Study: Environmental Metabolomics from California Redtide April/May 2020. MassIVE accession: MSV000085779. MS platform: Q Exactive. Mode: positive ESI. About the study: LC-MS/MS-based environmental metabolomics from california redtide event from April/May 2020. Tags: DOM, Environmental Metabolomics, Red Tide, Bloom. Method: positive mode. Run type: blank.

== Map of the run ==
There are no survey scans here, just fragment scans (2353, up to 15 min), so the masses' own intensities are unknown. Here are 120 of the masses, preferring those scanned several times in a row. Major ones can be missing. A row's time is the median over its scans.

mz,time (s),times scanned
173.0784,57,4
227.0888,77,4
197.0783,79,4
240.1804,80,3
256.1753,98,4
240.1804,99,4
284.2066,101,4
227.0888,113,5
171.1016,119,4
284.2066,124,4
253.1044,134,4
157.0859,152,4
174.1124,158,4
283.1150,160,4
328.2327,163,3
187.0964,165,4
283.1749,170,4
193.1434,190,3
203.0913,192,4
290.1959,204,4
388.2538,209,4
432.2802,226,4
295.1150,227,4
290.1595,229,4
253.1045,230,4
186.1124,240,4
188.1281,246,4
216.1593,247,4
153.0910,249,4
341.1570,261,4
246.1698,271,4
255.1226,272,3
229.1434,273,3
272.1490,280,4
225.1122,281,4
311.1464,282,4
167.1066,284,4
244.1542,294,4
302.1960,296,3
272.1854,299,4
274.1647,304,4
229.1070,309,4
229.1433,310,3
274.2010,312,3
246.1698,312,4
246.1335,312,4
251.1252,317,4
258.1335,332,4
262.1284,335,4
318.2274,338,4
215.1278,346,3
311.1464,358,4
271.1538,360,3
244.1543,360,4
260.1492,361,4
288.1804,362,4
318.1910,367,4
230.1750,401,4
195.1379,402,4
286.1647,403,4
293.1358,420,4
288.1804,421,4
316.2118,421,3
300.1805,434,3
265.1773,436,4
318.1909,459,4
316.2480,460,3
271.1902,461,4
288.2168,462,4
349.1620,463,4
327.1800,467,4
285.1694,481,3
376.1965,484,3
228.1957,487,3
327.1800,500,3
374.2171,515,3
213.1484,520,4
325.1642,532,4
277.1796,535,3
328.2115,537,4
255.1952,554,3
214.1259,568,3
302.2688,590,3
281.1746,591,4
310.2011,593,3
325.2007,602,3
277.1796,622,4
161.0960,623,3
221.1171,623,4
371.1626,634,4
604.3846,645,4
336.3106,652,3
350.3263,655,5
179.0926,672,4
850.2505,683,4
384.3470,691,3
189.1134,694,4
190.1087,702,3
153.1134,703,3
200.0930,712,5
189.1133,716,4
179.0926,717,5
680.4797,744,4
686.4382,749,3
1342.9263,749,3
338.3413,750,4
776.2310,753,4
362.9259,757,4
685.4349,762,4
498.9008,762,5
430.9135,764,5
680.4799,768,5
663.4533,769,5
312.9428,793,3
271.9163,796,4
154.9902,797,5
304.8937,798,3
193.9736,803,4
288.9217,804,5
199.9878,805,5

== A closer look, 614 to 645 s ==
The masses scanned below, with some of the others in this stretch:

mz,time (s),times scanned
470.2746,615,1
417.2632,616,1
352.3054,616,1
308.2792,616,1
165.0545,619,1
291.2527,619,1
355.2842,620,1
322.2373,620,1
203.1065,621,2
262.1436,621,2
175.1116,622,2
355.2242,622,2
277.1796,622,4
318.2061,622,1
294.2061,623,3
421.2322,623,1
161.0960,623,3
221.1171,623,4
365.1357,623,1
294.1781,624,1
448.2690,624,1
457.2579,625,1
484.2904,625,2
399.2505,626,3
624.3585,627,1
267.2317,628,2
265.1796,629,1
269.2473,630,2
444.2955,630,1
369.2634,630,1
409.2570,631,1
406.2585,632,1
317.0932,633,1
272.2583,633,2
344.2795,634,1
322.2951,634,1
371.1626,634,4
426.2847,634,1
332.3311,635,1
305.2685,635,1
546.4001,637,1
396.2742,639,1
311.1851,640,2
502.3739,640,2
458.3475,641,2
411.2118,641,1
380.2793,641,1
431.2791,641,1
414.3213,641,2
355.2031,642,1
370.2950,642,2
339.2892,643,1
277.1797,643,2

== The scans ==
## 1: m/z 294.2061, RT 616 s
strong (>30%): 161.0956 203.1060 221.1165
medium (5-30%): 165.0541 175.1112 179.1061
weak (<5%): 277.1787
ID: The ion is C17H28NO3+. This ion alone may not settle the call.

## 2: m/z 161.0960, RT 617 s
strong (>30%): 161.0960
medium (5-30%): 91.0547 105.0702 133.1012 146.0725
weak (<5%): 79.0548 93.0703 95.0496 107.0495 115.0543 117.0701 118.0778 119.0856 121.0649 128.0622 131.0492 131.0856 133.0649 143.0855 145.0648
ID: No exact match. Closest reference: 4-Phenyl-3-buten-2-one, CC(=O)C=Cc1ccccc1 ([M+H]+ 147.0804), shifted by +14.0157 (+CH2). So [M+H]+ of C11H12O. Probably one more CH2 (methylated form or homolog); the site is not known. The link is tentative.
Peak assignments: 161.0960 C11H13O+ precursor; 146.0725 C10H10O+•; 145.0648 C10H9O+ (loss of CH4); 143.0855 C11H11+ (loss of H2O); 133.1012 C10H13+ (loss of CO); 131.0856 C10H11+ (loss of CH2O); 131.0492 C9H7O+ (loss of C2H6); 121.0649 C8H9O+ (loss of C3H4); 119.0856 C9H11+ (loss of C2H2O); 117.0701 C9H9+ (loss of C2H4O); 115.0543 C9H7+ (loss of C2H6O); 107.0495 C7H7O+ (loss of C4H6); 105.0702 C8H9+ (loss of C3H4O); 95.0496 C6H7O+ (loss of C5H6); 93.0703 C7H9+ (loss of C4H4O); 91.0547 C7H7+ (loss of C4H6O); 79.0548 C6H7+ (loss of C5H6O)

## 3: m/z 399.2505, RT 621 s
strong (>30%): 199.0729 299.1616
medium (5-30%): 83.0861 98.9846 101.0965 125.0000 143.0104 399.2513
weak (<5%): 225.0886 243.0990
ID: Tri(butoxyethyl)phosphate, C18H39O7P, [M+H]+, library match (level 2). SMILES C(COP(=O)(OCCOCCCC)OCCOCCCC)OCCCC.
Peak assignments: 399.2513 C18H40O7P+ precursor; 225.0886 C8H18O5P+; 199.0729 C6H16O5P+; 143.0104 C2H8O5P+; 125.0000 C2H6O4P+; 101.0965 C6H13O+ (piece *CCOCCCC); 98.9846 H4O4P+; 83.0861 C6H11+

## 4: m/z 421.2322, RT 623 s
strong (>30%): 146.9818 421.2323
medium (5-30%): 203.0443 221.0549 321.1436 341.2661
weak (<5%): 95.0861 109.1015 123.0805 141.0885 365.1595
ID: Comes out with scan 3, and the two masses fit one molecule, C18H39O7P, as [M+H]+ there and [M+Na]+ here. So this ion is probably C18H39NaO7P+.
Ranked candidates for C18H39O7P [M+Na]+: Tri(butoxyethyl)phosphate, CCCCOCCOP(=O)(OCCOCCCC)OCCOCCCC 0.17; not listed 0.83
Peak assignments: 421.2323 C18H39NaO7P+ precursor; 341.2661 C18H38NaO4+ (loss of HPO3); 321.1436 C12H27NaO6P+; 221.0549 C6H15NaO5P+; 203.0443 C6H13NaO4P+; 146.9818 C2H5NaO4P+; 141.0885 C6H14NaO2+

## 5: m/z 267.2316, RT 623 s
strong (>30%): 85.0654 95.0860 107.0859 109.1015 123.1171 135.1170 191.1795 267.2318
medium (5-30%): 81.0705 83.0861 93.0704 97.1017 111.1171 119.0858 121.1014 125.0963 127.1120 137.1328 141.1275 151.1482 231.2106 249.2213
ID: C17H31O2+; most likely C17H30O2 as [M+H]+. No structure assigned. Confidence 0.80.
Peak assignments: 267.2318 C17H31O2+ precursor; 249.2213 C17H29O+ (loss of H2O); 231.2106 C17H27+ (loss of 2 H2O); 191.1795 C14H23+ (loss of C3H8O2); 151.1482 C11H19+; 141.1275 C9H17O+; 137.1328 C10H17+; 135.1170 C10H15+; 127.1120 C8H15O+; 125.0963 C8H13O+; 123.1171 C9H15+; 119.0858 C9H11+; 111.1171 C8H15+; 109.1015 C8H13+; 107.0859 C8H11+; 97.1017 C7H13+; 95.0860 C7H11+; 93.0704 C7H9+; 85.0654 C5H9O+; 83.0861 C6H11+; 81.0705 C6H9+

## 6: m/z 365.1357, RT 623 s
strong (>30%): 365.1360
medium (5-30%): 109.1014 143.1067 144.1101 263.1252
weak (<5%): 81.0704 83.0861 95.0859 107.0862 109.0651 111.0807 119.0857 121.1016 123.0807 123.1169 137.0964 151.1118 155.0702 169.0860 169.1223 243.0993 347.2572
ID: Ion formula probably C20H22NaO5+. Confidence 0.57.
Peak assignments: 365.1360 C20H22NaO5+ precursor; 243.0993 C13H16NaO3+; 169.1223 C10H17O2+; 169.0860 C9H13O3+; 155.0702 C8H11O3+; 151.1118 C10H15O+; 143.1067 C8H15O2+; 123.1169 C9H15+; 119.0857 C9H11+; 111.0807 C7H11O+; 109.1014 C8H13+; 109.0651 C7H9O+; 107.0862 C8H11+; 95.0859 C7H11+; 83.0861 C6H11+; 81.0704 C6H9+

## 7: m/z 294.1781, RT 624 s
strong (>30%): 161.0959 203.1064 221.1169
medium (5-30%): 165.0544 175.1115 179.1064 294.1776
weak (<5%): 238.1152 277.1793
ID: The ion is C17H25O4+. What was isolated is the M+1 isotope of that ion.

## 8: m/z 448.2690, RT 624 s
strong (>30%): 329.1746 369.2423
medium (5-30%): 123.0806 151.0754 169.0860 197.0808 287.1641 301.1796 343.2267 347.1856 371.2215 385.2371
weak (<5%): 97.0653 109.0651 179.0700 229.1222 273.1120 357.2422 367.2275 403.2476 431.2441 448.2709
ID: C25H38NO6+; most likely C25H34O6 as [M+NH4]+. No structure assigned. Confidence 0.86.
Peak assignments: 448.2709 C25H38NO6+ precursor; 369.2423 C24H33O3+ (loss of CH5NO3); 367.2275 C24H31O3+; 347.1856 C20H27O5+; 343.2267 C22H31O3+; 329.1746 C20H25O4+; 287.1641 C18H23O3+; 197.0808 C10H13O4+; 169.0860 C9H13O3+; 151.0754 C9H11O2+; 109.0651 C7H9O+

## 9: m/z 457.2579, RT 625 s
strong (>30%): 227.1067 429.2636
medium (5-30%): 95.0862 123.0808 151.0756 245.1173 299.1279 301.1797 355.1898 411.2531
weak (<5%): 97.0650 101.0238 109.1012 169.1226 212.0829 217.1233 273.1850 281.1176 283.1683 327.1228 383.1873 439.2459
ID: Ion formula probably C27H37O6+. Confidence 0.79.
Peak assignments: 429.2636 C26H37O5+ (loss of CO); 411.2531 C26H35O4+ (loss of CH2O2); 383.1873 C23H27O5+ (loss of C4H10O); 301.1797 C19H25O3+; 299.1279 C18H19O4+; 245.1173 C15H17O3+; 227.1067 C15H15O2+; 151.0756 C9H11O2+; 101.0238 C4H5O3+; 97.0650 C6H9O+; 95.0862 C7H11+

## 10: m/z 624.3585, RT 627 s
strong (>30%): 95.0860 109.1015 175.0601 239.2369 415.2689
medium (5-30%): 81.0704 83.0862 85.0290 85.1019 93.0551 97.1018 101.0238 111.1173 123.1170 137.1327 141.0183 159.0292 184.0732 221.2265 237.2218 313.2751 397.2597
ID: By mass alone: 137.1327 C10H17+, 123.1170 C9H15+, 111.1173 C8H15+, 109.1015 C8H13+, 101.0238 C4H5O3+, 97.1018 C7H13+, 95.0860 C7H11+, 93.0551 C3H9O3+, 85.1019 C6H13+, 85.0290 C4H5O2+, 83.0862 C6H11+, 81.0704 C6H9+. No confident formula. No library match.

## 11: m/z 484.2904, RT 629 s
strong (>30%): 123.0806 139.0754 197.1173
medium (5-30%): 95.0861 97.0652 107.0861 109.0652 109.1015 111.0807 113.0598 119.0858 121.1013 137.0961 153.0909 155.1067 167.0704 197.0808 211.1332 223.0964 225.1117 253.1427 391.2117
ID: C25H42NO8+; most likely C25H38O8 as [M+NH4]+. No structure assigned. Confidence 0.86.
Peak assignments: 391.2117 C22H31O6+; 223.0964 C12H15O4+; 211.1332 C12H19O3+; 197.1173 C11H17O3+; 197.0808 C10H13O4+; 167.0704 C9H11O3+; 155.1067 C9H15O2+; 153.0909 C9H13O2+; 139.0754 C8H11O2+; 119.0858 C9H11+; 113.0598 C6H9O2+; 111.0807 C7H11O+; 109.1015 C8H13+; 109.0652 C7H9O+; 107.0861 C8H11+; 97.0652 C6H9O+; 95.0861 C7H11+

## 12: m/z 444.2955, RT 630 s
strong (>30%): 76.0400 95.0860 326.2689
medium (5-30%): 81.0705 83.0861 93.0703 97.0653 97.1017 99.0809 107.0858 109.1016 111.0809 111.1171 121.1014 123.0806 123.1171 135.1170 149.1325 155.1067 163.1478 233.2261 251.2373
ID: C23H42NO7+; most likely C23H41NO7 as [M+H]+. No structure assigned. Confidence 0.97. Class: Carboxylic acids and derivatives.
Peak assignments: 326.2689 C19H36NO3+; 251.2373 C17H31O+; 163.1478 C12H19+; 155.1067 C9H15O2+; 149.1325 C11H17+; 135.1170 C10H15+; 123.1171 C9H15+; 111.1171 C8H15+; 111.0809 C7H11O+; 109.1016 C8H13+; 107.0858 C8H11+; 99.0809 C6H11O+; 97.1017 C7H13+; 97.0653 C6H9O+; 95.0860 C7H11+; 93.0703 C7H9+; 83.0861 C6H11+; 81.0705 C6H9+; 76.0400 C2H6NO2+

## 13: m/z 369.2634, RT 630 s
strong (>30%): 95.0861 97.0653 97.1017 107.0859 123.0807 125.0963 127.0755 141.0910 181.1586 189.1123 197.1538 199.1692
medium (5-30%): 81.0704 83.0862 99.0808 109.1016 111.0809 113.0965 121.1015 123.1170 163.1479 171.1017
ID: C21H37O5+; most likely C21H36O5 as [M+H]+. No structure assigned. Confidence 0.84.
Peak assignments: 199.1692 C12H23O2+; 197.1538 C12H21O2+; 189.1123 C9H17O4+; 181.1586 C12H21O+; 171.1017 C9H15O3+; 163.1479 C12H19+; 141.0910 C8H13O2+; 127.0755 C7H11O2+; 125.0963 C8H13O+; 123.1170 C9H15+; 113.0965 C7H13O+; 111.0809 C7H11O+; 109.1016 C8H13+; 107.0859 C8H11+; 99.0808 C6H11O+; 97.1017 C7H13+; 97.0653 C6H9O+; 95.0861 C7H11+; 83.0862 C6H11+; 81.0704 C6H9+

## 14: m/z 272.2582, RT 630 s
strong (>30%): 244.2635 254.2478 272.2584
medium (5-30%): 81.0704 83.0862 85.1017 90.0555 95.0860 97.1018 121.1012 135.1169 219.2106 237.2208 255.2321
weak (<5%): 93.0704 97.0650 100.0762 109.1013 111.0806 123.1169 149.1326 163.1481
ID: Tentatively the lipid NAE 14:0 (C16H33NO2, [M+H]+). Confidence 0.52.
Peak assignments: 272.2584 C16H34NO2+ precursor; 255.2321 C16H31O2+ (loss of NH3); 254.2478 C16H32NO+ (loss of H2O); 244.2635 C15H34NO+ (loss of CO); 219.2106 C16H27+ (loss of 2 H2O + NH3); 149.1326 C11H17+; 135.1169 C10H15+; 123.1169 C9H15+; 111.0806 C7H11O+; 109.1013 C8H13+; 100.0762 C5H10NO+; 97.1018 C7H13+; 97.0650 C6H9O+; 95.0860 C7H11+; 93.0704 C7H9+; 90.0555 C3H8NO2+; 85.1017 C6H13+; 83.0862 C6H11+; 81.0704 C6H9+

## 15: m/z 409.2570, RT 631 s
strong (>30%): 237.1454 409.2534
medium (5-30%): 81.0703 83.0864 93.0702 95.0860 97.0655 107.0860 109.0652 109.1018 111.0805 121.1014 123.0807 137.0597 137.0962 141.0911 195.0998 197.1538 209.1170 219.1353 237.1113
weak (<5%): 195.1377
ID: By mass alone: 141.0911 C8H13O2+, 111.0805 C7H11O+, 109.1018 C8H13+, 109.0652 C7H9O+, 107.0860 C8H11+, 97.0655 C6H9O+, 95.0860 C7H11+, 93.0702 C7H9+, 83.0864 C6H11+, 81.0703 C6H9+. No confident formula. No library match.

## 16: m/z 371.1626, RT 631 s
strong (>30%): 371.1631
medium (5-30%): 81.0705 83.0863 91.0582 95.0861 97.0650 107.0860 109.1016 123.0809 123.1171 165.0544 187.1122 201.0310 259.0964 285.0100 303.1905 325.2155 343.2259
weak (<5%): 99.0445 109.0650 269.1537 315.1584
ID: By mass alone: 123.1171 C9H15+, 109.1016 C8H13+, 109.0650 C7H9O+, 107.0860 C8H11+, 99.0445 C5H7O2+, 97.0650 C6H9O+, 95.0861 C7H11+, 83.0863 C6H11+, 81.0705 C6H9+. No confident formula. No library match.

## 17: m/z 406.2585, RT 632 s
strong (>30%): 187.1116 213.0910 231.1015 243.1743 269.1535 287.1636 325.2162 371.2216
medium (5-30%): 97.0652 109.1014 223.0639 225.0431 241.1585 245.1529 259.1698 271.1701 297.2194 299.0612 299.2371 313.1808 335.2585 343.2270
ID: C23H36NO5+; most likely C23H32O5 as [M+NH4]+. No structure assigned. Confidence 0.84.
Peak assignments: 371.2216 C23H31O4+ (loss of H2O + NH3); 343.2270 C22H31O3+ (loss of CH5NO2); 335.2585 C21H35O3+ (loss of C2HNO2); 325.2162 C22H29O2+; 313.1808 C20H25O3+; 299.2371 C21H31O+; 271.1701 C18H23O2+; 259.1698 C17H23O2+; 243.1743 C17H23O+; 231.1015 C14H15O3+; 213.0910 C14H13O2+; 187.1116 C13H15O+; 109.1014 C8H13+; 97.0652 C6H9O+

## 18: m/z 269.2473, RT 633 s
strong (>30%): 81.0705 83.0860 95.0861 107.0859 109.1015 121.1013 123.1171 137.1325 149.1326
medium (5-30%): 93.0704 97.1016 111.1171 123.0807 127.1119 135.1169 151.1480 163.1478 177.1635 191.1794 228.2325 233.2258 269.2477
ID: C17H33O2+; most likely C17H32O2 as [M+H]+. No structure assigned. Confidence 0.83.
Peak assignments: 269.2477 C17H33O2+ precursor; 191.1794 C14H23+; 151.1480 C11H19+; 137.1325 C10H17+; 135.1169 C10H15+; 127.1119 C8H15O+; 123.1171 C9H15+; 111.1171 C8H15+; 109.1015 C8H13+; 107.0859 C8H11+; 97.1016 C7H13+; 95.0861 C7H11+; 93.0704 C7H9+; 83.0860 C6H11+; 81.0705 C6H9+

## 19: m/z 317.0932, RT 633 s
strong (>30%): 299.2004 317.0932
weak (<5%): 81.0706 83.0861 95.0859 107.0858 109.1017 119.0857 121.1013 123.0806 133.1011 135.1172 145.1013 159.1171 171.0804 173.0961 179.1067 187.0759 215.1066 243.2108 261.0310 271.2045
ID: By mass alone: 159.1171 C12H15+, 145.1013 C11H13+, 135.1172 C10H15+, 133.1011 C10H13+, 109.1017 C8H13+, 95.0859 C7H11+, 81.0706 C6H9+. No confident formula. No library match.

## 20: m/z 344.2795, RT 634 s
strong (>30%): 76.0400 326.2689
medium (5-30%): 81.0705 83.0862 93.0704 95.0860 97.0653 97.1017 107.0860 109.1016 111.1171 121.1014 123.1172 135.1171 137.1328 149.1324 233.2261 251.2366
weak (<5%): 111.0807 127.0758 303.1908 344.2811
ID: The ion is C19H38NO4+. Confidence 1.00. Class: Carboxylic acids and derivatives.
Peak assignments: 344.2811 C19H38NO4+ precursor; 326.2689 C19H36NO3+ (loss of H2O); 149.1324 C11H17+; 137.1328 C10H17+; 135.1171 C10H15+; 127.0758 C7H11O2+; 123.1172 C9H15+; 111.1171 C8H15+; 111.0807 C7H11O+; 109.1016 C8H13+; 107.0860 C8H11+; 97.1017 C7H13+; 97.0653 C6H9O+; 95.0860 C7H11+; 93.0704 C7H9+; 83.0862 C6H11+; 81.0705 C6H9+; 76.0400 C2H6NO2+

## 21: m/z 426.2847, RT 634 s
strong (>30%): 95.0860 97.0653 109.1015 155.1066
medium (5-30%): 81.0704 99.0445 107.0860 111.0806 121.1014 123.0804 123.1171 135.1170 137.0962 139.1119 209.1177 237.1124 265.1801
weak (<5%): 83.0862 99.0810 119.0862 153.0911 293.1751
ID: Elutes with scan 12, and together they fit one molecule, C23H41NO7, as [M+H]+ there and [M+H-H2O]+ here. The ion is then C23H40NO6+.
Peak assignments: 293.1751 C17H25O4+; 265.1801 C16H25O3+; 237.1124 C13H17O4+; 209.1177 C12H17O3+; 155.1066 C9H15O2+; 153.0911 C9H13O2+; 139.1119 C9H15O+; 135.1170 C10H15+; 123.1171 C9H15+; 119.0862 C9H11+; 111.0806 C7H11O+; 109.1015 C8H13+; 107.0860 C8H11+; 99.0810 C6H11O+; 99.0445 C5H7O2+; 97.0653 C6H9O+; 95.0860 C7H11+; 83.0862 C6H11+; 81.0704 C6H9+

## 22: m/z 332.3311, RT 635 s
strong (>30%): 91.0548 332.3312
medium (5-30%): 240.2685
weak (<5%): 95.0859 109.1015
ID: The ion is C23H42N+. Confidence 1.00. Class: Benzene and substituted derivatives.
Peak assignments: 332.3312 C23H42N+ precursor; 240.2685 C16H34N+ (loss of C7H8); 109.1015 C8H13+; 95.0859 C7H11+; 91.0548 C7H7+

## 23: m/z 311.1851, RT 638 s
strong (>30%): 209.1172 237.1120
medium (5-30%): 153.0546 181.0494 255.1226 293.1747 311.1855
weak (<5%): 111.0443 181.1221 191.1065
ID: C17H27O5+; most likely C17H26O5 as [M+H]+. No structure assigned. Confidence 0.83.
Peak assignments: 311.1855 C17H27O5+ precursor; 293.1747 C17H25O4+ (loss of H2O); 255.1226 C13H19O5+ (loss of C4H8); 237.1120 C13H17O4+ (loss of C4H10O); 209.1172 C12H17O3+; 191.1065 C12H15O2+; 181.0494 C9H9O4+; 153.0546 C8H9O3+; 111.0443 C6H7O2+

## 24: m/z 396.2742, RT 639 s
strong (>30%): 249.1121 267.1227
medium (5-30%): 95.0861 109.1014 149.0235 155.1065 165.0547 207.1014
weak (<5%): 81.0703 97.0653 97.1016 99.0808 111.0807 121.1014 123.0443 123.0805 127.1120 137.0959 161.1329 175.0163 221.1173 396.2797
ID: Ion formula probably C22H38NO5+. Some main peaks are unassigned, so the spectrum may be mixed.

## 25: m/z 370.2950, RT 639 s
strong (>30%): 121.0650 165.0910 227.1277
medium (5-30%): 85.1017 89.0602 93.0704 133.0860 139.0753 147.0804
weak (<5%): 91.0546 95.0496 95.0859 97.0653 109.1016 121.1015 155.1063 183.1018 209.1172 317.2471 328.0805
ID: C21H40NO4+; most likely C21H36O4 as [M+NH4]+. No structure assigned. Confidence 0.99. Class: Phenol ethers.
Ranked candidates for C21H36O4 [M+NH4]+: CCCCCCC(C)(C)c1ccc(OCCOCCOCCO)cc1 0.29; not listed 0.71
Peak assignments: 227.1277 C12H19O4+; 165.0910 C10H13O2+; 147.0804 C10H11O+; 139.0753 C8H11O2+; 121.0650 C8H9O+; 95.0859 C7H11+; 95.0496 C6H7O+; 93.0704 C7H9+; 85.1017 C6H13+

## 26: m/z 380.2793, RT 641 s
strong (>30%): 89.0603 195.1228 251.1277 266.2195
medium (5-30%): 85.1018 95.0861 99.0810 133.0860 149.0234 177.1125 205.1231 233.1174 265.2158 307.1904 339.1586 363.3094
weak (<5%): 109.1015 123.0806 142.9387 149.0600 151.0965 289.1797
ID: C22H38NO4+; most likely C22H34O4 as [M+NH4]+. No structure assigned. Confidence 0.94.
Peak assignments: 307.1904 C18H27O4+ (loss of C4H11N); 251.1277 C14H19O4+; 205.1231 C13H17O2+; 151.0965 C6H15O4+; 149.0234 C8H5O3+; 109.1015 C8H13+; 99.0810 C6H11O+; 95.0861 C7H11+; 85.1018 C6H13+

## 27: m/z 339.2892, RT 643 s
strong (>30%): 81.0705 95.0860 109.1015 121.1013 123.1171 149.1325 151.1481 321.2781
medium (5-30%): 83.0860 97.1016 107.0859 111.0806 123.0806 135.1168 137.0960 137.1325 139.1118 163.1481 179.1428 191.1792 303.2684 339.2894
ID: The ion is C21H39O3+. Confidence 0.99.
Peak assignments: 339.2894 C21H39O3+ precursor; 303.2684 C21H35O+ (loss of 2 H2O); 191.1792 C14H23+; 179.1428 C12H19O+; 163.1481 C12H19+; 151.1481 C11H19+; 149.1325 C11H17+; 139.1118 C9H15O+; 137.1325 C10H17+; 135.1168 C10H15+; 123.1171 C9H15+; 111.0806 C7H11O+; 109.1015 C8H13+; 107.0859 C8H11+; 97.1016 C7H13+; 95.0860 C7H11+; 83.0860 C6H11+; 81.0705 C6H9+

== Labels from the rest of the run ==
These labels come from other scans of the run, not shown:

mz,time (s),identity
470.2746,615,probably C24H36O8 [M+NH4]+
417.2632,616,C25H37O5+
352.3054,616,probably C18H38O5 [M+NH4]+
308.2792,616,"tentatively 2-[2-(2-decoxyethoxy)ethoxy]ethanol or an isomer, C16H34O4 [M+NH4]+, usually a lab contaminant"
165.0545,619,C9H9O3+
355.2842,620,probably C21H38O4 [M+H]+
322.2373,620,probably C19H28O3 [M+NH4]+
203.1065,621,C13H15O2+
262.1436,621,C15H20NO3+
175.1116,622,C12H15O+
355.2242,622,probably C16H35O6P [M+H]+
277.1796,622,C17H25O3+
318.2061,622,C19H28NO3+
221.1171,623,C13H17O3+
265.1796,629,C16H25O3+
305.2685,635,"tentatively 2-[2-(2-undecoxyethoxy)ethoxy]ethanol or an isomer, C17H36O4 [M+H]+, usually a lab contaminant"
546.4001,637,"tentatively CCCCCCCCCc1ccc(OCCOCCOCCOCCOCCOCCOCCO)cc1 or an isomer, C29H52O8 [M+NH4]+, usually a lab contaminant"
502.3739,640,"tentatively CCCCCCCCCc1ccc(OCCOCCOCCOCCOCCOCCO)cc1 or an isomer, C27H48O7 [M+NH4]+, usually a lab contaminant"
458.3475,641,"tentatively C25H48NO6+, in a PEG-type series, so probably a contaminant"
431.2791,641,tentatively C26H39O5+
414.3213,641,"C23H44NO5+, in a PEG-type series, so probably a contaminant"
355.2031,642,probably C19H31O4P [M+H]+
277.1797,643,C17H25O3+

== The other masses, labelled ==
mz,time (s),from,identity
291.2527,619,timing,"probably [M+H]+ of the molecule that gives 308.2792 (tentatively 2-[2-(2-decoxyethoxy)ethoxy]ethanol or an isomer), usually a lab contaminant"
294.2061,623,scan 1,probably C17H28NO3+
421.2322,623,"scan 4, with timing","probably [M+Na]+ of the molecule that gives 399.2505 (putatively Tri(butoxyethyl)phosphate), usually a lab contaminant"
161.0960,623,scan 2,probably C11H12O [M+H]+
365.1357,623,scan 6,tentatively C20H22NaO5+
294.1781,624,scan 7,perhaps an isotope peak of C17H25O4+
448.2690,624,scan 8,probably C25H34O6 [M+NH4]+
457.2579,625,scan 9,tentatively C27H37O6+
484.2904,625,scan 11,probably C25H38O8 [M+NH4]+
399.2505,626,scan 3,"putatively Tri(butoxyethyl)phosphate, C18H39O7P [M+H]+, usually a lab contaminant"
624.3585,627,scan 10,unassigned
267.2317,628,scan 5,probably C17H30O2 [M+H]+
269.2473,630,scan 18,probably C17H32O2 [M+H]+
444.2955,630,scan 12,probably C23H41NO7 [M+H]+
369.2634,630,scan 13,probably C21H36O5 [M+H]+
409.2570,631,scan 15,unassigned
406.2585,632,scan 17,probably C23H32O5 [M+NH4]+
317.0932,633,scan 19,unassigned
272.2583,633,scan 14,"tentatively NAE 14:0, C16H33NO2 [M+H]+"
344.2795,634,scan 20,C19H38NO4+
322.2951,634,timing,"probably [M+NH4]+ of the molecule that gives 305.2685 (tentatively 2-[2-(2-undecoxyethoxy)ethoxy]ethanol or an isomer), usually a lab contaminant"
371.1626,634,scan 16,unassigned
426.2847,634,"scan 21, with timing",probably [M+H-H2O]+ of the molecule that gives 444.2955 (C23H41NO7)
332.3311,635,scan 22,C23H42N+
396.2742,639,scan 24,tentatively C22H38NO5+ (the spectrum may be mixed)
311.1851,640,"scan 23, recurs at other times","probably C17H26O5 [M+H]+ (perhaps background, or a peak's tail)"
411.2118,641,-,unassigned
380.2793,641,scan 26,probably C22H34O4 [M+NH4]+
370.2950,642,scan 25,"probably C21H36O4 [M+NH4]+, in a PEG-type series, so probably a contaminant"
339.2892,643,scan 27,C21H39O3+

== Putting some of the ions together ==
- At 616 s, 2 masses probably come from one molecule, tentatively 2-[2-(2-decoxyethoxy)ethoxy]ethanol or an isomer (C16H34O4), usually a lab contaminant: 308.2792 [M+NH4]+ and 291.2527 [M+H]+.
- At 626 s, 2 masses probably come from one molecule, putatively Tri(butoxyethyl)phosphate (C18H39O7P), usually a lab contaminant: 399.2505 [M+H]+ and 421.2322 [M+Na]+.
- At 630 s, 2 masses probably come from one molecule, C23H41NO7: 444.2955 [M+H]+ and 426.2847 [M+H-H2O]+.
- At 635 s, 2 masses probably come from one molecule, tentatively 2-[2-(2-undecoxyethoxy)ethoxy]ethanol or an isomer (C17H36O4), usually a lab contaminant: 305.2685 [M+H]+ and 322.2951 [M+NH4]+.